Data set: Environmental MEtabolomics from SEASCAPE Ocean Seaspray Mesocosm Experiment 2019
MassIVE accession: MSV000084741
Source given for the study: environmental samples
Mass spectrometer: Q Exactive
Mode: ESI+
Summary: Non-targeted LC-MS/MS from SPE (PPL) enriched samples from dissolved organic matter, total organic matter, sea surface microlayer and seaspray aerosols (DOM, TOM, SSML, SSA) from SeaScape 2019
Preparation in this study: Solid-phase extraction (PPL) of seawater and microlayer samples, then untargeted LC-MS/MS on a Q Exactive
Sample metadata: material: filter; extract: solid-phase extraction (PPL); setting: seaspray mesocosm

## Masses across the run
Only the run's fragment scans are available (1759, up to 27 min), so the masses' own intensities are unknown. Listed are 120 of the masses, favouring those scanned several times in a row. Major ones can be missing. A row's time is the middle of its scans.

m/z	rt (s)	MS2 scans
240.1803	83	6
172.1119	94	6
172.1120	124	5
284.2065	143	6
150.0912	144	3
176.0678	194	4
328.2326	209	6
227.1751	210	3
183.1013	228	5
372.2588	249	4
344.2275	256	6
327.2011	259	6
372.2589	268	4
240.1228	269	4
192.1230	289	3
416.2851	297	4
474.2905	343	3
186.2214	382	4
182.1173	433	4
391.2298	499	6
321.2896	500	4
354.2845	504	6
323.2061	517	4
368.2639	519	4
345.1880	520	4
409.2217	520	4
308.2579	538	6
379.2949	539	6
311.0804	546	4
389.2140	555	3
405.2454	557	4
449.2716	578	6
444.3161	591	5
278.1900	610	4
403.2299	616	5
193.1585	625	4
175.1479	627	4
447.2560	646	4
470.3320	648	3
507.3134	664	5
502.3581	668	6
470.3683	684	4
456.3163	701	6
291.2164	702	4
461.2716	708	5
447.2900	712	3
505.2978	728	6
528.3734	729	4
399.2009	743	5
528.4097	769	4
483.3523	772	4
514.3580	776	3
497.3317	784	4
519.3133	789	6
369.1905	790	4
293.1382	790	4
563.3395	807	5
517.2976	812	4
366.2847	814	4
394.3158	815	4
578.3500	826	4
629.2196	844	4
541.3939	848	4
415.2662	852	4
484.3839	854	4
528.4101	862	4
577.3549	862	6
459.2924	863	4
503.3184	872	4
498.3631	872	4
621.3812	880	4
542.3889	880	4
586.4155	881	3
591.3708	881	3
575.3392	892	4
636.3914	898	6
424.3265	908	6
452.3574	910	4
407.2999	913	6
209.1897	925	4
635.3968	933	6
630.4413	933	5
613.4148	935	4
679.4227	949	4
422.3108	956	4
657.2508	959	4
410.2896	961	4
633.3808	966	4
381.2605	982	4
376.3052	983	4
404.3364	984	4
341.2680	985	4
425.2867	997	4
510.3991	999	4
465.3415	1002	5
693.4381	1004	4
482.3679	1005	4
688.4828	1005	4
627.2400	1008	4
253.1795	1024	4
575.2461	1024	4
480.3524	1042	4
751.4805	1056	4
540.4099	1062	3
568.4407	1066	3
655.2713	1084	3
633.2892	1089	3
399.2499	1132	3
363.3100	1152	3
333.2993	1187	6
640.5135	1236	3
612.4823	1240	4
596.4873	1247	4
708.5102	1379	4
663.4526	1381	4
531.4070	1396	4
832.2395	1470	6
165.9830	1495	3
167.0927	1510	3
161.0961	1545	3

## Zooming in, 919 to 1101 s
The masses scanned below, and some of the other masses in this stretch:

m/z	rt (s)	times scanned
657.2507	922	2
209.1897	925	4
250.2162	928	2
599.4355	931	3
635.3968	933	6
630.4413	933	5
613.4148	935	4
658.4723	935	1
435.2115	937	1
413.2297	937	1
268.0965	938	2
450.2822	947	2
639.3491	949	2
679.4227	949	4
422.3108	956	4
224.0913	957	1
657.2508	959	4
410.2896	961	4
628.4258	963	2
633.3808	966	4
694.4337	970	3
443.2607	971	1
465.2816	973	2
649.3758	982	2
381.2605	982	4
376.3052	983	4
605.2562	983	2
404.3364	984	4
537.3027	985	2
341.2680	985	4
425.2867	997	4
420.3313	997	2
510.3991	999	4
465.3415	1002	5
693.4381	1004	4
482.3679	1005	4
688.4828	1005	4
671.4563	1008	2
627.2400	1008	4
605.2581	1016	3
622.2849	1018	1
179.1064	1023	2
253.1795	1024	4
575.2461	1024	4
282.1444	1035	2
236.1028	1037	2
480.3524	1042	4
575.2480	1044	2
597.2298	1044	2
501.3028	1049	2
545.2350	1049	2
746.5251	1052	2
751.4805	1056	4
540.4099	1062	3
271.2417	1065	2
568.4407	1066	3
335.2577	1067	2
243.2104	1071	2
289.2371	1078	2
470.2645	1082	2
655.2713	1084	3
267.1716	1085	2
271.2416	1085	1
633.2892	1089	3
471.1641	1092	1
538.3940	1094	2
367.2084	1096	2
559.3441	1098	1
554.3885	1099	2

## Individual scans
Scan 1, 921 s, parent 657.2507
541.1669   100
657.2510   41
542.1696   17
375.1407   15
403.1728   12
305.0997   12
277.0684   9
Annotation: C32H42NaO13+; most likely C32H42O13 as [M+Na]+. No structure assigned.
Assigned peaks: m/z 277.0684 C12H14NaO6+; m/z 305.0997 C14H18NaO6+; m/z 375.1407 C18H24NaO7+; m/z 403.1728 C20H28NaO7+; m/z 541.1669 C26H30NaO11+; m/z 657.2510 precursor

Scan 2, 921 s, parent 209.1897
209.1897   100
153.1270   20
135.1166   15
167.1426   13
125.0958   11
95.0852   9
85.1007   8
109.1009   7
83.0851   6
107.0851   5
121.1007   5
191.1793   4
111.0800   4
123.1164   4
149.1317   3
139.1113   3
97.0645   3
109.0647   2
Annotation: Ion formula C14H25O+; adduct and structure open.
Assigned peaks: m/z 83.0851 C6H11+; m/z 85.1007 C6H13+; m/z 95.0852 C7H11+; m/z 97.0645 C6H9O+; m/z 107.0851 C8H11+; m/z 109.0647 C7H9O+; m/z 109.1009 C8H13+; m/z 111.0800 C7H11O+ loss of C7H14; m/z 121.1007 C9H13+ loss of C5H12O; m/z 123.1164 C9H15+ loss of C5H10O; m/z 125.0958 C8H13O+ loss of C6H12; m/z 135.1166 C10H15+ loss of C4H10O; m/z 139.1113 C9H15O+ loss of C5H10; m/z 149.1317 C11H17+ loss of C3H8O; m/z 153.1270 C10H17O+ loss of C4H8; m/z 167.1426 C11H19O+ loss of C3H6; m/z 191.1793 C14H23+ loss of H2O; m/z 209.1897 precursor

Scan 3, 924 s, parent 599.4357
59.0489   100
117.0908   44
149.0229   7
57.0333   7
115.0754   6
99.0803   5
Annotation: Likely PPG (10), CC(O)COC(C)COC(C)COC(C)COC(C)COC(C)COC(C)COC(C)COC(C)COC(C)CO (C30H62O11, [M+H]+). Class: Organooxygen compounds.
Candidates for C30H62O11 [M+H]+, with the chance of each: PPG (10), CC(O)COC(C)COC(C)COC(C)COC(C)COC(C)COC(C)COC(C)COC(C)COC(C)CO, p=70%; CC(O)COC(C)COC(C)COC(C)COC(C)COCC(C)OCC(C)OCC(C)OCC(C)OCC(C)O, p=5%; not listed, p=25%
Assigned peaks: m/z 57.0333 C3H5O+; m/z 59.0489 C3H7O+; m/z 99.0803 C6H11O+; m/z 115.0754 C6H11O2+; m/z 117.0908 C6H13O2+; m/z 149.0229 C8H5O3+

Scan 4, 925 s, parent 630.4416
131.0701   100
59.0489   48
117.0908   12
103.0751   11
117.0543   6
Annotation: C30H64NO12+; most likely C30H60O12 as [M+NH4]+. No structure assigned.
Candidates for C30H60O12 [M+NH4]+, with the chance of each: CC(O)COC(C)COC(C)COC(C)COC(C)COC(C)COC(C)COC(C)COC(C)COC(C)C(=O)O (in silico), p=11%; CC(O)COC(C)COC(C)COC(C)COC(C)COC(C)COC(C)COC(C)COC(C)COCCC(=O)O, p=4%; not listed, p=85%
Assigned peaks: m/z 59.0489 C3H7O+; m/z 103.0751 C5H11O2+; m/z 117.0543 C5H9O3+; m/z 117.0908 C6H13O2+; m/z 131.0701 C6H11O3+

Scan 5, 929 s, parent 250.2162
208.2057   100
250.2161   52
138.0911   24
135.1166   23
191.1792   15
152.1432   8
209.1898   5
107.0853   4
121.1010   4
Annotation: Ion formula C16H28NO+; adduct and structure open.
Assigned peaks: m/z 107.0853 C8H11+; m/z 121.1010 C9H13+; m/z 135.1166 C10H15+; m/z 138.0911 C8H12NO+; m/z 152.1432 C10H18N+ loss of C6H10O; m/z 191.1792 C14H23+ loss of C2H5NO; m/z 208.2057 C14H26N+ loss of C2H2O; m/z 209.1898 C14H25O+ loss of C2H3N; m/z 250.2161 precursor

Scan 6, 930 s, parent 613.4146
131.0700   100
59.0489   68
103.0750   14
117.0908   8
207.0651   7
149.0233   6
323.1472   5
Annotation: Elutes with scan 4, and the two masses fit one molecule, C30H60O12, as [M+NH4]+ there and [M+H]+ here. That would make the ion C30H61O12+.
Assigned peaks: m/z 59.0489 C3H7O+; m/z 103.0750 C5H11O2+; m/z 117.0908 C6H13O2+; m/z 131.0700 C6H11O3+; m/z 149.0233 C8H5O3+; m/z 207.0651 C11H11O4+

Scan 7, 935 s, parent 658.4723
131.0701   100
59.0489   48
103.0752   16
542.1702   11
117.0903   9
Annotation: Ion formula probably C32H68NO12+. This spectrum alone may not be enough to confirm it.
Candidates for C32H64O12 [M+NH4]+, with the chance of each: CCCCCCCCCCCC(=O)OCCOCCOCCOCCOCCOCCOCCOCCOCCOCCO, p=39%; not listed, p=61%
Assigned peaks: m/z 59.0489 C3H7O+; m/z 103.0752 C5H11O2+; m/z 117.0903 C6H13O2+; m/z 131.0701 C6H11O3+

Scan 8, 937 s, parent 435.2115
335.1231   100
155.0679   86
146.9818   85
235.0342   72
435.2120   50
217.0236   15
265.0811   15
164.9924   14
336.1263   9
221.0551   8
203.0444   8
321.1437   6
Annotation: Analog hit: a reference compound | CCCCOCCOP(=O)(OCCOCCCC)OCCOCCC(C)O | [M+Na]+ | delta -2.0157 | -H2. 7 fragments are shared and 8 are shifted. Ion C18H37NaO8P+, neutral C18H37O8P. Reads as two fewer hydrogens (one more ring or double bond).
Assigned peaks: m/z 146.9818 C2H5NaO4P+; m/z 155.0679 C6H12NaO3+; m/z 164.9924 C2H7NaO5P+; m/z 203.0444 C6H13NaO4P+; m/z 217.0236 C6H11NaO5P+; m/z 221.0551 C6H15NaO5P+; m/z 235.0342 C6H13NaO6P+; m/z 321.1437 C12H27NaO6P+; m/z 335.1231 C12H25NaO7P+; m/z 435.2120 precursor

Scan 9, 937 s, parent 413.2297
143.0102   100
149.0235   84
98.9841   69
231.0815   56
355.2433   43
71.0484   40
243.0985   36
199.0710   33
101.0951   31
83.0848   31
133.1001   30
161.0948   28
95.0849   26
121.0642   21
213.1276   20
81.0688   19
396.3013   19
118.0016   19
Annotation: Appears at about the same time as scan 8, and together they fit one molecule, C18H37O8P, as [M+Na]+ there and [M+H]+ here. The ion is then C18H38O8P+.
Assigned peaks: m/z 71.0484 C4H7O+; m/z 81.0688 C6H9+; m/z 83.0848 C6H11+; m/z 95.0849 C7H11+; m/z 98.9841 H4O4P+; m/z 101.0951 C6H13O+; m/z 121.0642 C8H9O+; m/z 133.1001 C10H13+; m/z 143.0102 C2H8O5P+; m/z 149.0235 C8H5O3+; m/z 161.0948 C11H13O+; m/z 213.1276 C15H17O+; m/z 243.0985 C8H20O6P+

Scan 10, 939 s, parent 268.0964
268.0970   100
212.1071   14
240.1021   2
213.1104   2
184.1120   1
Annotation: Ion formula C16H14NO3+; adduct and structure open. Class: Coumarins and derivatives.
Assigned peaks: m/z 184.1120 C13H14N+ loss of C3O3; m/z 212.1071 C14H14NO+ loss of C2O2; m/z 240.1021 C15H14NO2+ loss of CO; m/z 268.0970 precursor

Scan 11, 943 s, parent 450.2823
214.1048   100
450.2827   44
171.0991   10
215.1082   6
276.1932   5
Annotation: Ion formula probably C23H41NNaO6+.
Assigned peaks: m/z 171.0991 C7H16NaO3+; m/z 214.1048 C8H17NNaO4+; m/z 276.1932 C15H27NNaO2+; m/z 450.2827 precursor

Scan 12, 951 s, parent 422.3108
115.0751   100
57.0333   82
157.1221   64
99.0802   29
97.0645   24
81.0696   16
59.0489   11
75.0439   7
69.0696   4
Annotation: C21H44NO7+; most likely C21H40O7 as [M+NH4]+. No structure assigned.
Assigned peaks: m/z 57.0333 C3H5O+; m/z 59.0489 C3H7O+; m/z 69.0696 C5H9+; m/z 75.0439 C3H7O2+; m/z 81.0696 C6H9+; m/z 97.0645 C6H9O+; m/z 99.0802 C6H11O+; m/z 115.0751 C6H11O2+; m/z 157.1221 C9H17O2+

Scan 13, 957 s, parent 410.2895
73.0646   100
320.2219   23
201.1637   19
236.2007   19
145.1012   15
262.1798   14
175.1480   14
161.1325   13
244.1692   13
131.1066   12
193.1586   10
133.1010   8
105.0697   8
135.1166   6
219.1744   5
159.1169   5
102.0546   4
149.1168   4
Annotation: Ion formula C23H40NO5+; adduct and structure open.
Assigned peaks: m/z 73.0646 C4H9O+; m/z 102.0546 C4H8NO2+; m/z 105.0697 C8H9+; m/z 131.1066 C7H15O2+; m/z 133.1010 C10H13+; m/z 135.1166 C10H15+; m/z 145.1012 C11H13+; m/z 149.1168 C7H17O3+; m/z 159.1169 C12H15+; m/z 161.1325 C12H17+; m/z 175.1480 C13H19+; m/z 193.1586 C13H21O+; m/z 201.1637 C15H21+; m/z 219.1744 C15H23O+; m/z 236.2007 C15H26NO+; m/z 262.1798 C16H24NO2+; m/z 320.2219 C19H30NO3+ loss of C4H10O2

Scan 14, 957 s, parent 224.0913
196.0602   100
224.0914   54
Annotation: Ion formula C11H14NO4+; adduct and structure open.
Assigned peaks: m/z 196.0602 C9H10NO4+ loss of C2H4; m/z 224.0914 precursor

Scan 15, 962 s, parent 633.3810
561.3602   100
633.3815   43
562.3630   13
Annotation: C30H58NaO12+; most likely C30H58O12 as [M+Na]+. No structure assigned. Another ion of the same compound would help confirm this.
Assigned peaks: m/z 561.3602 C27H54NaO10+ loss of C3H4O2; m/z 633.3815 precursor

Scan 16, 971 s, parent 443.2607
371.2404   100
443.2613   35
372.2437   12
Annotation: Ion formula probably C21H40NaO8+.
Candidates for C21H40O8 [M+Na]+, with the chance of each: C=CC(=O)OCCOCCOCCOCCOCCOCCOCCCCCC, p=16%; not listed, p=84%
Assigned peaks: m/z 371.2404 C18H36NaO6+ loss of C3H4O2; m/z 443.2613 precursor

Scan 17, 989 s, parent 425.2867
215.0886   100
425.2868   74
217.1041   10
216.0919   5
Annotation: C22H42NaO6+; most likely C22H42O6 as [M+Na]+. No structure assigned.
Assigned peaks: m/z 215.0886 C8H16NaO5+; m/z 217.1041 C8H18NaO5+; m/z 425.2868 precursor

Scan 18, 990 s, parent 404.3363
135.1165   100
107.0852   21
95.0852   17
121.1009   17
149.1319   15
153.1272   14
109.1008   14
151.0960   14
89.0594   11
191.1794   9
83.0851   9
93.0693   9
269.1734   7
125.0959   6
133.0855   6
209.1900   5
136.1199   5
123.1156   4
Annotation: Ion formula probably C22H46NO5+. A better scan would help confirm this.
Assigned peaks: m/z 83.0851 C6H11+; m/z 93.0693 C7H9+; m/z 95.0852 C7H11+; m/z 107.0852 C8H11+; m/z 109.1008 C8H13+; m/z 121.1009 C9H13+; m/z 125.0959 C8H13O+; m/z 135.1165 C10H15+; m/z 149.1319 C11H17+; m/z 151.0960 C6H15O4+; m/z 153.1272 C10H17O+; m/z 191.1794 C14H23+; m/z 209.1900 C14H25O+

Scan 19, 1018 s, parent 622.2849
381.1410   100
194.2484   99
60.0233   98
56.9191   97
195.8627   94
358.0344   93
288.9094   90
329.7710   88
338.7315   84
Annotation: Ion formula probably C31H44NO12+. Another ion of the same compound would help confirm this.

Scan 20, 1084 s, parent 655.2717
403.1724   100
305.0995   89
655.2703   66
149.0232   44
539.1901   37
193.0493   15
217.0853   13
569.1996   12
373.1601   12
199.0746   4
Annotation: C33H44NaO12+; most likely C33H44O12 as [M+Na]+. No structure assigned.
Assigned peaks: m/z 149.0232 C8H5O3+; m/z 193.0493 C10H9O4+; m/z 199.0746 C13H11O2+; m/z 217.0853 C13H13O3+; m/z 305.0995 C14H18NaO6+; m/z 403.1724 C20H28NaO7+; m/z 655.2703 precursor

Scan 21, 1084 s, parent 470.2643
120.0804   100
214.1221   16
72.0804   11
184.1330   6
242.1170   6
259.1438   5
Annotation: Ion formula probably C26H36N3O5+.
Assigned peaks: m/z 72.0804 C4H10N+; m/z 120.0804 C8H10N+; m/z 184.1330 C10H18NO2+; m/z 214.1221 C14H16NO+; m/z 242.1170 C15H16NO2+; m/z 259.1438 C15H19N2O2+

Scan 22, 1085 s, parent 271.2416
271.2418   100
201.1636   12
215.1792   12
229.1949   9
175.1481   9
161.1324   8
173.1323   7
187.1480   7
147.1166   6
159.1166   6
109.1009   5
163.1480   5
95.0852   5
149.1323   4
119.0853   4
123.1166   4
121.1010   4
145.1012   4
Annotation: Ion formula C20H31+; adduct and structure open.
Assigned peaks: m/z 95.0852 C7H11+; m/z 109.1009 C8H13+; m/z 119.0853 C9H11+; m/z 121.1010 C9H13+; m/z 123.1166 C9H15+; m/z 145.1012 C11H13+; m/z 147.1166 C11H15+; m/z 149.1323 C11H17+; m/z 159.1166 C12H15+; m/z 161.1324 C12H17+; m/z 163.1480 C12H19+; m/z 173.1323 C13H17+ loss of C7H14; m/z 175.1481 C13H19+ loss of C7H12; m/z 187.1480 C14H19+ loss of C6H12; m/z 201.1636 C15H21+ loss of C5H10; m/z 215.1792 C16H23+ loss of C4H8; m/z 229.1949 C17H25+ loss of C3H6; m/z 271.2418 precursor

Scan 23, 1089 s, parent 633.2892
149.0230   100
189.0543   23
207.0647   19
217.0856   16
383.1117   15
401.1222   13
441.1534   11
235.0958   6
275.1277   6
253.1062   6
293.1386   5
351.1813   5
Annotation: Ion formula probably C33H45O12+.
Assigned peaks: m/z 149.0230 C8H5O3+; m/z 189.0543 C11H9O3+; m/z 207.0647 C11H11O4+; m/z 217.0856 C13H13O3+; m/z 235.0958 C13H15O4+; m/z 253.1062 C13H17O5+; m/z 275.1277 C16H19O4+; m/z 293.1386 C16H21O5+; m/z 383.1117 C21H19O7+; m/z 401.1222 C21H21O8+; m/z 441.1534 C24H25O8+

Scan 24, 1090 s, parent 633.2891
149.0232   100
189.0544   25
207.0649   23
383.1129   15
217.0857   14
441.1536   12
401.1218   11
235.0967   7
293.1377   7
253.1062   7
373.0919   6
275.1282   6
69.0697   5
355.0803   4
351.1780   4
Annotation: Ion formula probably C33H45O12+.
Assigned peaks: m/z 69.0697 C5H9+; m/z 149.0232 C8H5O3+; m/z 189.0544 C11H9O3+; m/z 207.0649 C11H11O4+; m/z 217.0857 C13H13O3+; m/z 235.0967 C13H15O4+; m/z 253.1062 C13H17O5+; m/z 275.1282 C16H19O4+; m/z 293.1377 C16H21O5+; m/z 355.0803 C19H15O7+; m/z 373.0919 C19H17O8+; m/z 383.1129 C21H19O7+; m/z 401.1218 C21H21O8+; m/z 441.1536 C24H25O8+

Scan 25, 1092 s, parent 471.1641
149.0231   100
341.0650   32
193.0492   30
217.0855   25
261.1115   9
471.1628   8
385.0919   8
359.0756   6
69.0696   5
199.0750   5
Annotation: Ion formula C25H27O9+; adduct and structure open. May be an in-source fragment.
Assigned peaks: m/z 69.0696 C5H9+; m/z 149.0231 C8H5O3+; m/z 193.0492 C10H9O4+; m/z 199.0750 C13H11O2+; m/z 217.0855 C13H13O3+; m/z 261.1115 C15H17O4+; m/z 341.0650 C18H13O7+; m/z 359.0756 C18H15O8+; m/z 385.0919 C20H17O8+ loss of C5H10O; m/z 471.1628 precursor

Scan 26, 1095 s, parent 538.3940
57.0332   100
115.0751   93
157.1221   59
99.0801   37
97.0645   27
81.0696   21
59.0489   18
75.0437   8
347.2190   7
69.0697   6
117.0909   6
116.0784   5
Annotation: C27H56NO9+; most likely C27H52O9 as [M+NH4]+. No structure assigned. Class: Organooxygen compounds.
Assigned peaks: m/z 57.0332 C3H5O+; m/z 59.0489 C3H7O+; m/z 69.0697 C5H9+; m/z 75.0437 C3H7O2+; m/z 81.0696 C6H9+; m/z 97.0645 C6H9O+; m/z 99.0801 C6H11O+; m/z 115.0751 C6H11O2+; m/z 117.0909 C6H13O2+; m/z 157.1221 C9H17O2+

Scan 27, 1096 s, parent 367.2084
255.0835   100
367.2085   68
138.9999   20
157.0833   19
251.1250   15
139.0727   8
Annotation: C18H32NaO6+; most likely C18H32O6 as [M+Na]+. No structure assigned. Class: Fatty Acyls.
Assigned peaks: m/z 138.9999 C4H4NaO4+; m/z 139.0727 C6H12NaO2+; m/z 157.0833 C6H14NaO3+; m/z 251.1250 C12H20NaO4+; m/z 255.0835 C10H16NaO6+; m/z 367.2085 precursor

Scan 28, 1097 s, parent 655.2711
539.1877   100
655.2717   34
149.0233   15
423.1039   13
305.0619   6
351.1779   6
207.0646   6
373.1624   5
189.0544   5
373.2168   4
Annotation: C33H44NaO12+; most likely C33H44O12 as [M+Na]+. No structure assigned.
Assigned peaks: m/z 149.0233 C8H5O3+; m/z 189.0544 C11H9O3+; m/z 207.0646 C11H11O4+; m/z 305.0619 C13H14NaO7+; m/z 351.1779 C17H28NaO6+; m/z 373.1624 C19H26NaO6+; m/z 373.2168 C26H29O2+; m/z 423.1039 C21H20NaO8+; m/z 539.1877 C27H32NaO10+; m/z 655.2717 precursor

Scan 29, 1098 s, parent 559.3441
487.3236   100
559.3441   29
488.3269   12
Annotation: C27H52NaO10+; most likely C27H52O10 as [M+Na]+. No structure assigned. Another ion of the same compound would help confirm this.
Assigned peaks: m/z 487.3236 C24H48NaO8+ loss of C3H4O2; m/z 559.3441 precursor

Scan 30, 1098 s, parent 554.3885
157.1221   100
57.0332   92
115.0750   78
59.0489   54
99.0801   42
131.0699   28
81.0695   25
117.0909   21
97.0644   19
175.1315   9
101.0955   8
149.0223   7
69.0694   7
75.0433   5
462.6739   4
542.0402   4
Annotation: Appears at about the same time as scan 29, and the two masses fit one molecule, C27H52O10, as [M+Na]+ there and [M+NH4]+ here. The ion is then C27H56NO10+.
Assigned peaks: m/z 57.0332 C3H5O+; m/z 59.0489 C3H7O+; m/z 69.0694 C5H9+; m/z 75.0433 C3H7O2+; m/z 81.0695 C6H9+; m/z 97.0644 C6H9O+; m/z 99.0801 C6H11O+; m/z 101.0955 C6H13O+; m/z 115.0750 C6H11O2+; m/z 117.0909 C6H13O2+; m/z 131.0699 C6H11O3+; m/z 149.0223 C8H5O3+; m/z 157.1221 C9H17O2+

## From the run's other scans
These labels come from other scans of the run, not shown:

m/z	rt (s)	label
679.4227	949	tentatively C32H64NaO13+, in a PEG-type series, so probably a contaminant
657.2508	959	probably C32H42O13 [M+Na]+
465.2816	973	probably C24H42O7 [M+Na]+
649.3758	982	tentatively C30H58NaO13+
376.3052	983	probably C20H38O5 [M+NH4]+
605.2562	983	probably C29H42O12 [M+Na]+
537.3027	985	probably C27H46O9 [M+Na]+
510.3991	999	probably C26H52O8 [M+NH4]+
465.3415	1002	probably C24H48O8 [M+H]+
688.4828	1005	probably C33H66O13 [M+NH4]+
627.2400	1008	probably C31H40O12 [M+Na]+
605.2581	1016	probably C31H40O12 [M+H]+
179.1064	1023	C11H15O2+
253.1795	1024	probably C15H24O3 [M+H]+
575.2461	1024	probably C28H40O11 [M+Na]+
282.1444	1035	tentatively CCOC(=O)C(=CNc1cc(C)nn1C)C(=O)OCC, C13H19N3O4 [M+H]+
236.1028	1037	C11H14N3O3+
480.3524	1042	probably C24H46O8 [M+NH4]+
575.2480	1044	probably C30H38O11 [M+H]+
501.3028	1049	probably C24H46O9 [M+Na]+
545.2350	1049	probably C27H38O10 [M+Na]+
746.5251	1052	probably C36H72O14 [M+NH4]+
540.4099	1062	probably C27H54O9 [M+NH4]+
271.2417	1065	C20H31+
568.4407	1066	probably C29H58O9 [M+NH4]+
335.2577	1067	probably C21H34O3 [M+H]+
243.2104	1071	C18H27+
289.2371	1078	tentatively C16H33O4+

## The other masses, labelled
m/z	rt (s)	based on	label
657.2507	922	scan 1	probably C32H42O13 [M+Na]+
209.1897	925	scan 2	C14H25O+
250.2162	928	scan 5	C16H28NO+
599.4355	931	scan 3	likely PPG (10), C30H62O11 [M+H]+, usually a lab contaminant
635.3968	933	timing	probably [M+Na]+ of the molecule that gives 630.4413 (C30H60O12), in a PEG-type series, so probably a contaminant
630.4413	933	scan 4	probably C30H60O12 [M+NH4]+, in a PEG-type series, so probably a contaminant
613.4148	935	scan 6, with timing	probably [M+H]+ of the molecule that gives 630.4413 (C30H60O12), in a PEG-type series, so probably a contaminant
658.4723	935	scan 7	tentatively C32H68NO12+
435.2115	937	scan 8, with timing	probably [M+Na]+ of the molecule that gives 413.2297 (C18H37O8P)
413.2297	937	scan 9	probably C18H37O8P [M+H]+
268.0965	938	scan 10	C16H14NO3+
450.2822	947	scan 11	tentatively C23H41NNaO6+
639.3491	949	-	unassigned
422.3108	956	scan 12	probably C21H40O7 [M+NH4]+
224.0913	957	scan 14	C11H14NO4+
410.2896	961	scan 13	C23H40NO5+
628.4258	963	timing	probably [M+NH4]+ of the molecule that gives 633.3808 (C30H58O12)
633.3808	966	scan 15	probably C30H58O12 [M+Na]+
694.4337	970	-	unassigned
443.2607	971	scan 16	tentatively C21H40NaO8+
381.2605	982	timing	probably [M+Na]+ of the molecule that gives 376.3052 (C20H38O5)
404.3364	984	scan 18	tentatively C22H46NO5+
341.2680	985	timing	probably [M+H-H2O]+ of the molecule that gives 376.3052 (C20H38O5)
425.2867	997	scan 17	probably C22H42O6 [M+Na]+
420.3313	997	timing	probably [M+NH4]+ of the molecule that gives 425.2867 (C22H42O6)
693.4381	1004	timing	probably [M+Na]+ of the molecule that gives 688.4828 (C33H66O13)
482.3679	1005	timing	probably [M+NH4]+ of the molecule that gives 465.3415 (C24H48O8)
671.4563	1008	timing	probably [M+H]+ of the molecule that gives 688.4828 (C33H66O13)
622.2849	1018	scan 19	tentatively C31H44NO12+
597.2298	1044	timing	probably [M+Na]+ of the molecule that gives 575.2480 (C30H38O11)
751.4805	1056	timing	probably [M+Na]+ of the molecule that gives 746.5251 (C36H72O14)
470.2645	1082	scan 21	tentatively C26H36N3O5+
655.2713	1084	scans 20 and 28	probably C33H44O12 [M+Na]+
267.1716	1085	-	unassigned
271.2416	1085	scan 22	C20H31+
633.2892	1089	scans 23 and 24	tentatively C33H45O12+
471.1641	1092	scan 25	probably C25H27O9+
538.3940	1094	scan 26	probably C27H52O9 [M+NH4]+
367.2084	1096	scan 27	probably C18H32O6 [M+Na]+
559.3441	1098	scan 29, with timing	probably [M+Na]+ of the molecule that gives 554.3885 (C27H52O10)
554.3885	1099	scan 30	probably C27H52O10 [M+NH4]+

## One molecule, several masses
- At 933 s, 3 masses probably come from one molecule, C30H60O12, in a PEG-type series, so probably a contaminant: 630.4413 [M+NH4]+, 613.4148 [M+H]+ and 635.3968 [M+Na]+.
- At 937 s, 2 masses probably come from one molecule, C18H37O8P: 413.2297 [M+H]+ and 435.2115 [M+Na]+.
- At 966 s, 2 masses probably come from one molecule, C30H58O12: 633.3808 [M+Na]+ and 628.4258 [M+NH4]+.
- At 983 s, 3 masses probably come from one molecule, C20H38O5: 376.3052 [M+NH4]+, 381.2605 [M+Na]+ and 341.2680 [M+H-H2O]+.
- At 997 s, 2 masses probably come from one molecule, C22H42O6: 425.2867 [M+Na]+ and 420.3313 [M+NH4]+.
- At 1002 s, 2 masses probably come from one molecule, C24H48O8: 465.3415 [M+H]+ and 482.3679 [M+NH4]+.
- At 1005 s, 3 masses probably come from one molecule, C33H66O13: 688.4828 [M+NH4]+, 671.4563 [M+H]+ and 693.4381 [M+Na]+.
- At 1044 s, 2 masses probably come from one molecule, C30H38O11: 575.2480 [M+H]+ and 597.2298 [M+Na]+.
- At 1052 s, 2 masses probably come from one molecule, C36H72O14: 746.5251 [M+NH4]+ and 751.4805 [M+Na]+.
- At 1099 s, 2 masses probably come from one molecule, C27H52O10: 554.3885 [M+NH4]+ and 559.3441 [M+Na]+.